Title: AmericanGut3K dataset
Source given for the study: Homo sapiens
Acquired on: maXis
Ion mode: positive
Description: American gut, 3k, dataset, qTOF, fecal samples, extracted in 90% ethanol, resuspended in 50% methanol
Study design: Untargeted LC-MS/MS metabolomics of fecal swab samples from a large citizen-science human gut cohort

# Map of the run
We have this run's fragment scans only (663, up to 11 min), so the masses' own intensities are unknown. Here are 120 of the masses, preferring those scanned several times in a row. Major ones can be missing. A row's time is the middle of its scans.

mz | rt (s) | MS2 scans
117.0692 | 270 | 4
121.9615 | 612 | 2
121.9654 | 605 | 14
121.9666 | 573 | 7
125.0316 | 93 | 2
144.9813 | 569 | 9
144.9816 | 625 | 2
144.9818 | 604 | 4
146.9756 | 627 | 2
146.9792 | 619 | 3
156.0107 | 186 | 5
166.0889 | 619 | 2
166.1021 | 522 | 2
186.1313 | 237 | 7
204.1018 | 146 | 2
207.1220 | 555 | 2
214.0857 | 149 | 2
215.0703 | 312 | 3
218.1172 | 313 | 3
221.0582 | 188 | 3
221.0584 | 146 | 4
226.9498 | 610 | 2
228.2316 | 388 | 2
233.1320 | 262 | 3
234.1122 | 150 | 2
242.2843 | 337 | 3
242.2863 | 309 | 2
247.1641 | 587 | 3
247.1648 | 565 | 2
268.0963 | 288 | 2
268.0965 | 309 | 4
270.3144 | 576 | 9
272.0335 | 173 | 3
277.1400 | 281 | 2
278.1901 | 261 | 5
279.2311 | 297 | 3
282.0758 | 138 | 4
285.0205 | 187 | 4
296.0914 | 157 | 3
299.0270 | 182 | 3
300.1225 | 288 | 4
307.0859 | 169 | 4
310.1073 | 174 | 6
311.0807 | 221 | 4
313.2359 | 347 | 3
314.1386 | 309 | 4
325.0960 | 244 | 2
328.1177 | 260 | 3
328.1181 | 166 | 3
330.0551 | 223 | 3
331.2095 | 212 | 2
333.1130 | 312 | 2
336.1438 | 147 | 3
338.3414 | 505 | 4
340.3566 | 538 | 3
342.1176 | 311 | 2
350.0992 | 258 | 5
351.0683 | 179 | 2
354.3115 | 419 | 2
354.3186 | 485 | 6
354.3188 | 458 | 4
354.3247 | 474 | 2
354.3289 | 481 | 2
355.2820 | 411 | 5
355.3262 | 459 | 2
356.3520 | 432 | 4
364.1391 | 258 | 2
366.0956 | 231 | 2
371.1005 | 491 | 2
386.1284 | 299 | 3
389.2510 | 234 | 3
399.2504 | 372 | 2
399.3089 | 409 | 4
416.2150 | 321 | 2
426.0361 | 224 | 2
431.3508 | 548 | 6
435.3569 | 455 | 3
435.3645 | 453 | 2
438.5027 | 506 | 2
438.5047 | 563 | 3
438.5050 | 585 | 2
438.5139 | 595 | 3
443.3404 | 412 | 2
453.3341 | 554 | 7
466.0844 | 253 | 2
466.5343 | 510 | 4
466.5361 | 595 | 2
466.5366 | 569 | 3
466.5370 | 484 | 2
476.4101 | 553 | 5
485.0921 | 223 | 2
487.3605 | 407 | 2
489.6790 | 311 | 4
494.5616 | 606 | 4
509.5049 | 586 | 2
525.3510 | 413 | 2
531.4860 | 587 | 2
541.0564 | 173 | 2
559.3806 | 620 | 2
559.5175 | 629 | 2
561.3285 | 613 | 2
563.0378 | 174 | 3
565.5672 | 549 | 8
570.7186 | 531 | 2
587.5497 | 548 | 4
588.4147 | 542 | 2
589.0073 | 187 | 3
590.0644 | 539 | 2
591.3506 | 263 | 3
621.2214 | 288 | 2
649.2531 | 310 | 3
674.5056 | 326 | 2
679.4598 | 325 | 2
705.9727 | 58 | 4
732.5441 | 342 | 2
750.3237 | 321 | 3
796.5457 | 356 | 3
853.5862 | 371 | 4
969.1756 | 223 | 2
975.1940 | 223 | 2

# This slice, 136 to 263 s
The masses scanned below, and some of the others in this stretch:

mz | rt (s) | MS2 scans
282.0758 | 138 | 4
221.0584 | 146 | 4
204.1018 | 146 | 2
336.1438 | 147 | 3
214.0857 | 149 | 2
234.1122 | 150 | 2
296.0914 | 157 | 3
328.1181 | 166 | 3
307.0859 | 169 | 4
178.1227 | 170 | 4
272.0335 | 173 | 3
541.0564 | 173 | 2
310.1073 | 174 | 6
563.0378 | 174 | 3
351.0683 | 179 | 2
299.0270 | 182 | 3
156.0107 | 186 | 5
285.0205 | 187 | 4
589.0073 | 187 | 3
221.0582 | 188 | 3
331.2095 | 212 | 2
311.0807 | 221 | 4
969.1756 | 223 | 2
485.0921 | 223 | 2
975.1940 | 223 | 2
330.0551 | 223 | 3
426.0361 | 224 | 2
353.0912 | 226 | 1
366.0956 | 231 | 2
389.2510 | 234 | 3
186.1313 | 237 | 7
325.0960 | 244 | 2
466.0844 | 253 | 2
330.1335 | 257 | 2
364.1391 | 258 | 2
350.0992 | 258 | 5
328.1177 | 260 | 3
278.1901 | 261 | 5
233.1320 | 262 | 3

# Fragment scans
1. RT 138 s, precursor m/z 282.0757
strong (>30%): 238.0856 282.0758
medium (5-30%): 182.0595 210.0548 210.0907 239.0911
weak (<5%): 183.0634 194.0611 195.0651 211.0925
Likely formula C16H11NO4 ([M+H]+, ion C16H12NO4+). (p = 0.78).
Assigned peaks:
- 182.0595 = C12H8NO+ loss of C4H4O3
- 210.0548 = C13H8NO2+ loss of C3H4O2
- 210.0907 = C14H12NO+ loss of C2O3
- 238.0856 = C15H12NO2+ loss of CO2
- 282.0758 = precursor

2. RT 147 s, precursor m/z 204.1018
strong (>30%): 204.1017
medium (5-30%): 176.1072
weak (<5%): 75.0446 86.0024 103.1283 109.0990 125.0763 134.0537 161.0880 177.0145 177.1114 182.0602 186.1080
Likely formula C12H13NO2 ([M+H]+, ion C12H14NO2+). (p = 0.77).
Assigned peaks:
- 75.0446 = C3H7O2+ loss of C9H7N
- 176.1072 = C11H14NO+ loss of CO
- 204.1017 = precursor
Candidates for C12H13NO2 [M+H]+, with the chance of each:
- 5-hydroxy-1,2,6-trimethylindole-3-carbaldehyde, Cc1cc2c(cc1O)c(C=O)c(C)n2C (0.28)
- 5-hydroxy-1,2,7-trimethylindole-3-carbaldehyde, Cc1cc(O)cc2c(C=O)c(C)n(C)c12 (0.07)
- 7-hydroxy-1,2,4-trimethylindole-3-carbaldehyde, Cc1ccc(O)c2c1c(C=O)c(C)n2C (0.05)
- not listed (0.60)

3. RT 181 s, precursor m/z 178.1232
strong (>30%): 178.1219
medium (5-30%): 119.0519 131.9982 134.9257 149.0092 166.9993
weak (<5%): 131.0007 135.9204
Composition C11H16NO+; not identified further. A better scan would help confirm this.

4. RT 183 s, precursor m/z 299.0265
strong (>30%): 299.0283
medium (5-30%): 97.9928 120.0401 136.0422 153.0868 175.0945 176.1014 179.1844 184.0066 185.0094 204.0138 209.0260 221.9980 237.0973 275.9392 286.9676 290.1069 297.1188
Tentative composition C10H11N4O3S2+. A better scan would help confirm this.

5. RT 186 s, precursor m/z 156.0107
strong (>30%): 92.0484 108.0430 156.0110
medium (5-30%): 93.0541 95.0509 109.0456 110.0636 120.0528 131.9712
Tentative composition C6H6NO2S+. A better scan would help confirm this. (p = 0.56).
Assigned peaks:
- 92.0484 = C6H6N+ loss of O2S
- 156.0110 = precursor

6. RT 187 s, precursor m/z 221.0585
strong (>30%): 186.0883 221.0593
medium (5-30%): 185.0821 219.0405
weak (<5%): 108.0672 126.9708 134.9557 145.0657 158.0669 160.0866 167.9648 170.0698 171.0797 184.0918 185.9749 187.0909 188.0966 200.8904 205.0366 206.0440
Tentative composition C10H10ClN4+. A better scan would help confirm this.

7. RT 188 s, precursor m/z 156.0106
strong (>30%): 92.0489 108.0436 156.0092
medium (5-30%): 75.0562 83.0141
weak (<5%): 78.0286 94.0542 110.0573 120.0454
Tentative formulas, best first: C6H6NO2S+, score 0.65. Assuming C6H6NO2S+: peaks explained: 108.0436 C6H6NO+, 92.0489 C6H6N+. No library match.

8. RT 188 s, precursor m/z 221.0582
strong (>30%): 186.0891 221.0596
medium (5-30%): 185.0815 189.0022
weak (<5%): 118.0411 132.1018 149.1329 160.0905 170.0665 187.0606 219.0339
Likely formula C10H9ClN4 ([M+H]+, ion C10H10ClN4+). (p = 0.75).
Assigned peaks:
- 185.0815 = C10H9N4+ loss of HCl
- 186.0891 = C10H10N4+•
- 221.0596 = precursor

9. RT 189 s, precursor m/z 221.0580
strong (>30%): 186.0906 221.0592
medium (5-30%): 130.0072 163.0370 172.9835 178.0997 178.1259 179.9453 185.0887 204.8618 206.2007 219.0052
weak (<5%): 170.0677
Tentative composition C10H10ClN4+. A better scan would help confirm this.

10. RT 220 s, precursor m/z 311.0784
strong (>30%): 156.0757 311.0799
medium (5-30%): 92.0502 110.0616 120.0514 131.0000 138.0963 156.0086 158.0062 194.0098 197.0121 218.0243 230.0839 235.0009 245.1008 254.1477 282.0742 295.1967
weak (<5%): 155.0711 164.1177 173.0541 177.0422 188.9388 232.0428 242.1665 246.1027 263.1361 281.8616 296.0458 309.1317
[M+H]+ of C12H14N4O4S, probably Sulfadimethoxine, COc1cc(NS(=O)(=O)c2ccc(N)cc2)nc(OC)n1. (p = 0.74). Likely class: Benzene and substituted derivatives. A better scan would help confirm this.
Assigned peaks:
- 92.0502 = C6H6N+
- 156.0757 = C6H10N3O2+ loss of C6H5NO2S
- 164.1177 = C9H14N3+ loss of C3HNO4S
- 197.0121 = C6H5N4O2S+ loss of C6H10O2
- 218.0243 = C9H6N4OS+•
- 311.0799 = precursor
Candidates for C12H14N4O4S [M+H]+, with the chance of each:
- Sulfadimethoxine, COc1cc(NS(=O)(=O)c2ccc(N)cc2)nc(OC)n1 (0.74)
- sulphamoprine, COc1cc(OC)nc(NS(=O)(=O)c2ccc(N)cc2)n1 (0.08)
- Sulfadoxine, COc1ncnc(NS(=O)(=O)c2ccc(N)cc2)c1OC (0.05)
- not listed (0.13)

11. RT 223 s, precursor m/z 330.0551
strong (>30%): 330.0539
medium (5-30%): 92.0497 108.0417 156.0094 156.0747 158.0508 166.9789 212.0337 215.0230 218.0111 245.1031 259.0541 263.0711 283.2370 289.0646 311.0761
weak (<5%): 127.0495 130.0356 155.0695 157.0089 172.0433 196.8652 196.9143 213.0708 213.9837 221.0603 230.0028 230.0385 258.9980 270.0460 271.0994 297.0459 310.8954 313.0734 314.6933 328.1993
Small ions: 127.0495 C5H7N2O2+, 92.0497 C6H6N+. No confident formula. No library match.

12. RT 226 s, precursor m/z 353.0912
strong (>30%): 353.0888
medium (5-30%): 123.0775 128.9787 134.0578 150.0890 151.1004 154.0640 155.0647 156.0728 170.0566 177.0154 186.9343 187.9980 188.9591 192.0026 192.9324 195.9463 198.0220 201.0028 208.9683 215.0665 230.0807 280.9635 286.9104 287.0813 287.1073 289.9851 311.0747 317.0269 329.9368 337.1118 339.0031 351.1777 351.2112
Tentative composition C14H17N4O5S+.

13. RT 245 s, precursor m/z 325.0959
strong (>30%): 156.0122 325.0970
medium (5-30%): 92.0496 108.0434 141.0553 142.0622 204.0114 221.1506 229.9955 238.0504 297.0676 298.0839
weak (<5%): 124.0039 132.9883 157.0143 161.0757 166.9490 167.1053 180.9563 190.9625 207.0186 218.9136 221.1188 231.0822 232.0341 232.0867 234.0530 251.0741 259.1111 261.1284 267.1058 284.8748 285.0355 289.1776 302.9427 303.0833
Likely formula C13H16N4O4S ([M+H]+, ion C13H17N4O4S+).

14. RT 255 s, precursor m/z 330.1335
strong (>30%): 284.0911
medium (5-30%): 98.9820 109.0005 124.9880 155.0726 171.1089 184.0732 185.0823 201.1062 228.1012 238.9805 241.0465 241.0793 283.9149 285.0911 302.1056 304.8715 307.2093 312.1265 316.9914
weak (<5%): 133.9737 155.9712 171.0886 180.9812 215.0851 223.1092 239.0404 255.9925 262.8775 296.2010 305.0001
Likely formula C18H19NO5 ([M+H]+, ion C18H20NO5+). (p = 0.83).
Assigned peaks:
- 215.0851 = C17H11+
- 228.1012 = C14H14NO2+ loss of C4H6O3
- 284.0911 = C16H14NO4+ loss of C2H6O

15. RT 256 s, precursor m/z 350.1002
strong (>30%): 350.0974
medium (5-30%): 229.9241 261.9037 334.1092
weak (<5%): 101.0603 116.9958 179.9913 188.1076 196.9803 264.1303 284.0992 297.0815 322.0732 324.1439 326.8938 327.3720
Tentative composition C18H17NNaO5+. Another ion of the same compound would help confirm this.

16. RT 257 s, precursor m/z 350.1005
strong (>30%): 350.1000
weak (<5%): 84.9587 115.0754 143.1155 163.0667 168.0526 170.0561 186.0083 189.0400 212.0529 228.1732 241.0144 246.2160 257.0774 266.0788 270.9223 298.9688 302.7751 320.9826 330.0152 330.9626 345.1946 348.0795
Tentative composition C18H17NNaO5+. Another ion of the same compound would help confirm this.

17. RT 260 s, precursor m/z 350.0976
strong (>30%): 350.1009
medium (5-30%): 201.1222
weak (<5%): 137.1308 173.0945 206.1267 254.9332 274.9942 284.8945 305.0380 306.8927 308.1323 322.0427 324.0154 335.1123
Tentative composition C18H17NNaO5+. Another ion of the same compound would help confirm this.

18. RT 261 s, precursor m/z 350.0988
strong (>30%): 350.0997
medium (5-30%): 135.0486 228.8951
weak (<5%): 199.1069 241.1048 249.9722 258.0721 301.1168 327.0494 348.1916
Tentative composition C18H17NNaO5+. Another ion of the same compound would help confirm this.

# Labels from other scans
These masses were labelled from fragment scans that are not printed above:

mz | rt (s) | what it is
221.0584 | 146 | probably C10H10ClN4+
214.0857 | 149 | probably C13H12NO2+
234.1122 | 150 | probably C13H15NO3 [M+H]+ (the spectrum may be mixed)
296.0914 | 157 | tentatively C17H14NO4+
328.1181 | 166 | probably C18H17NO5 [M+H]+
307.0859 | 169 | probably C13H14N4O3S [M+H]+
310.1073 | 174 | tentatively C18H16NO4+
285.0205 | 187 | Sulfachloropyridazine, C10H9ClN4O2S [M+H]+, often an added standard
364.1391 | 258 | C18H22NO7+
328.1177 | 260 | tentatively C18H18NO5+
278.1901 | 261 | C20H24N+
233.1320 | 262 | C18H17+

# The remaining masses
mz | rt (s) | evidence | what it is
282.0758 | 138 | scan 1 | probably C16H11NO4 [M+H]+
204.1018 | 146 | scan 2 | probably C12H13NO2 [M+H]+
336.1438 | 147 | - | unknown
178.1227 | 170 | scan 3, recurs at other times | probably C11H16NO+ (perhaps background, or a peak's tail)
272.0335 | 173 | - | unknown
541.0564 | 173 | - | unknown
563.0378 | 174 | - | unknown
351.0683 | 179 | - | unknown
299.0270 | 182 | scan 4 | tentatively C10H11N4O3S2+
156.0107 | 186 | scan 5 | tentatively C6H6NO2S+
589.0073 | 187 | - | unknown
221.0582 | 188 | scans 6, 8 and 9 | probably C10H9ClN4 [M+H]+
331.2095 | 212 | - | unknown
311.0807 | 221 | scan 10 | likely Sulfadimethoxine, C12H14N4O4S [M+H]+, often an added standard
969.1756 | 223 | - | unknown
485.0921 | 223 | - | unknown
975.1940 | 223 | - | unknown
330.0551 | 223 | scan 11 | unknown
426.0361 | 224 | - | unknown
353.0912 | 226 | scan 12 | tentatively C14H17N4O5S+
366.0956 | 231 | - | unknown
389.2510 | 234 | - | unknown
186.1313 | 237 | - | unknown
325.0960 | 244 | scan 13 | probably C13H16N4O4S [M+H]+
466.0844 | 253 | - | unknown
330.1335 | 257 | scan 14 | probably C18H19NO5 [M+H]+
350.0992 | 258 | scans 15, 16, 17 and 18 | tentatively C18H17NNaO5+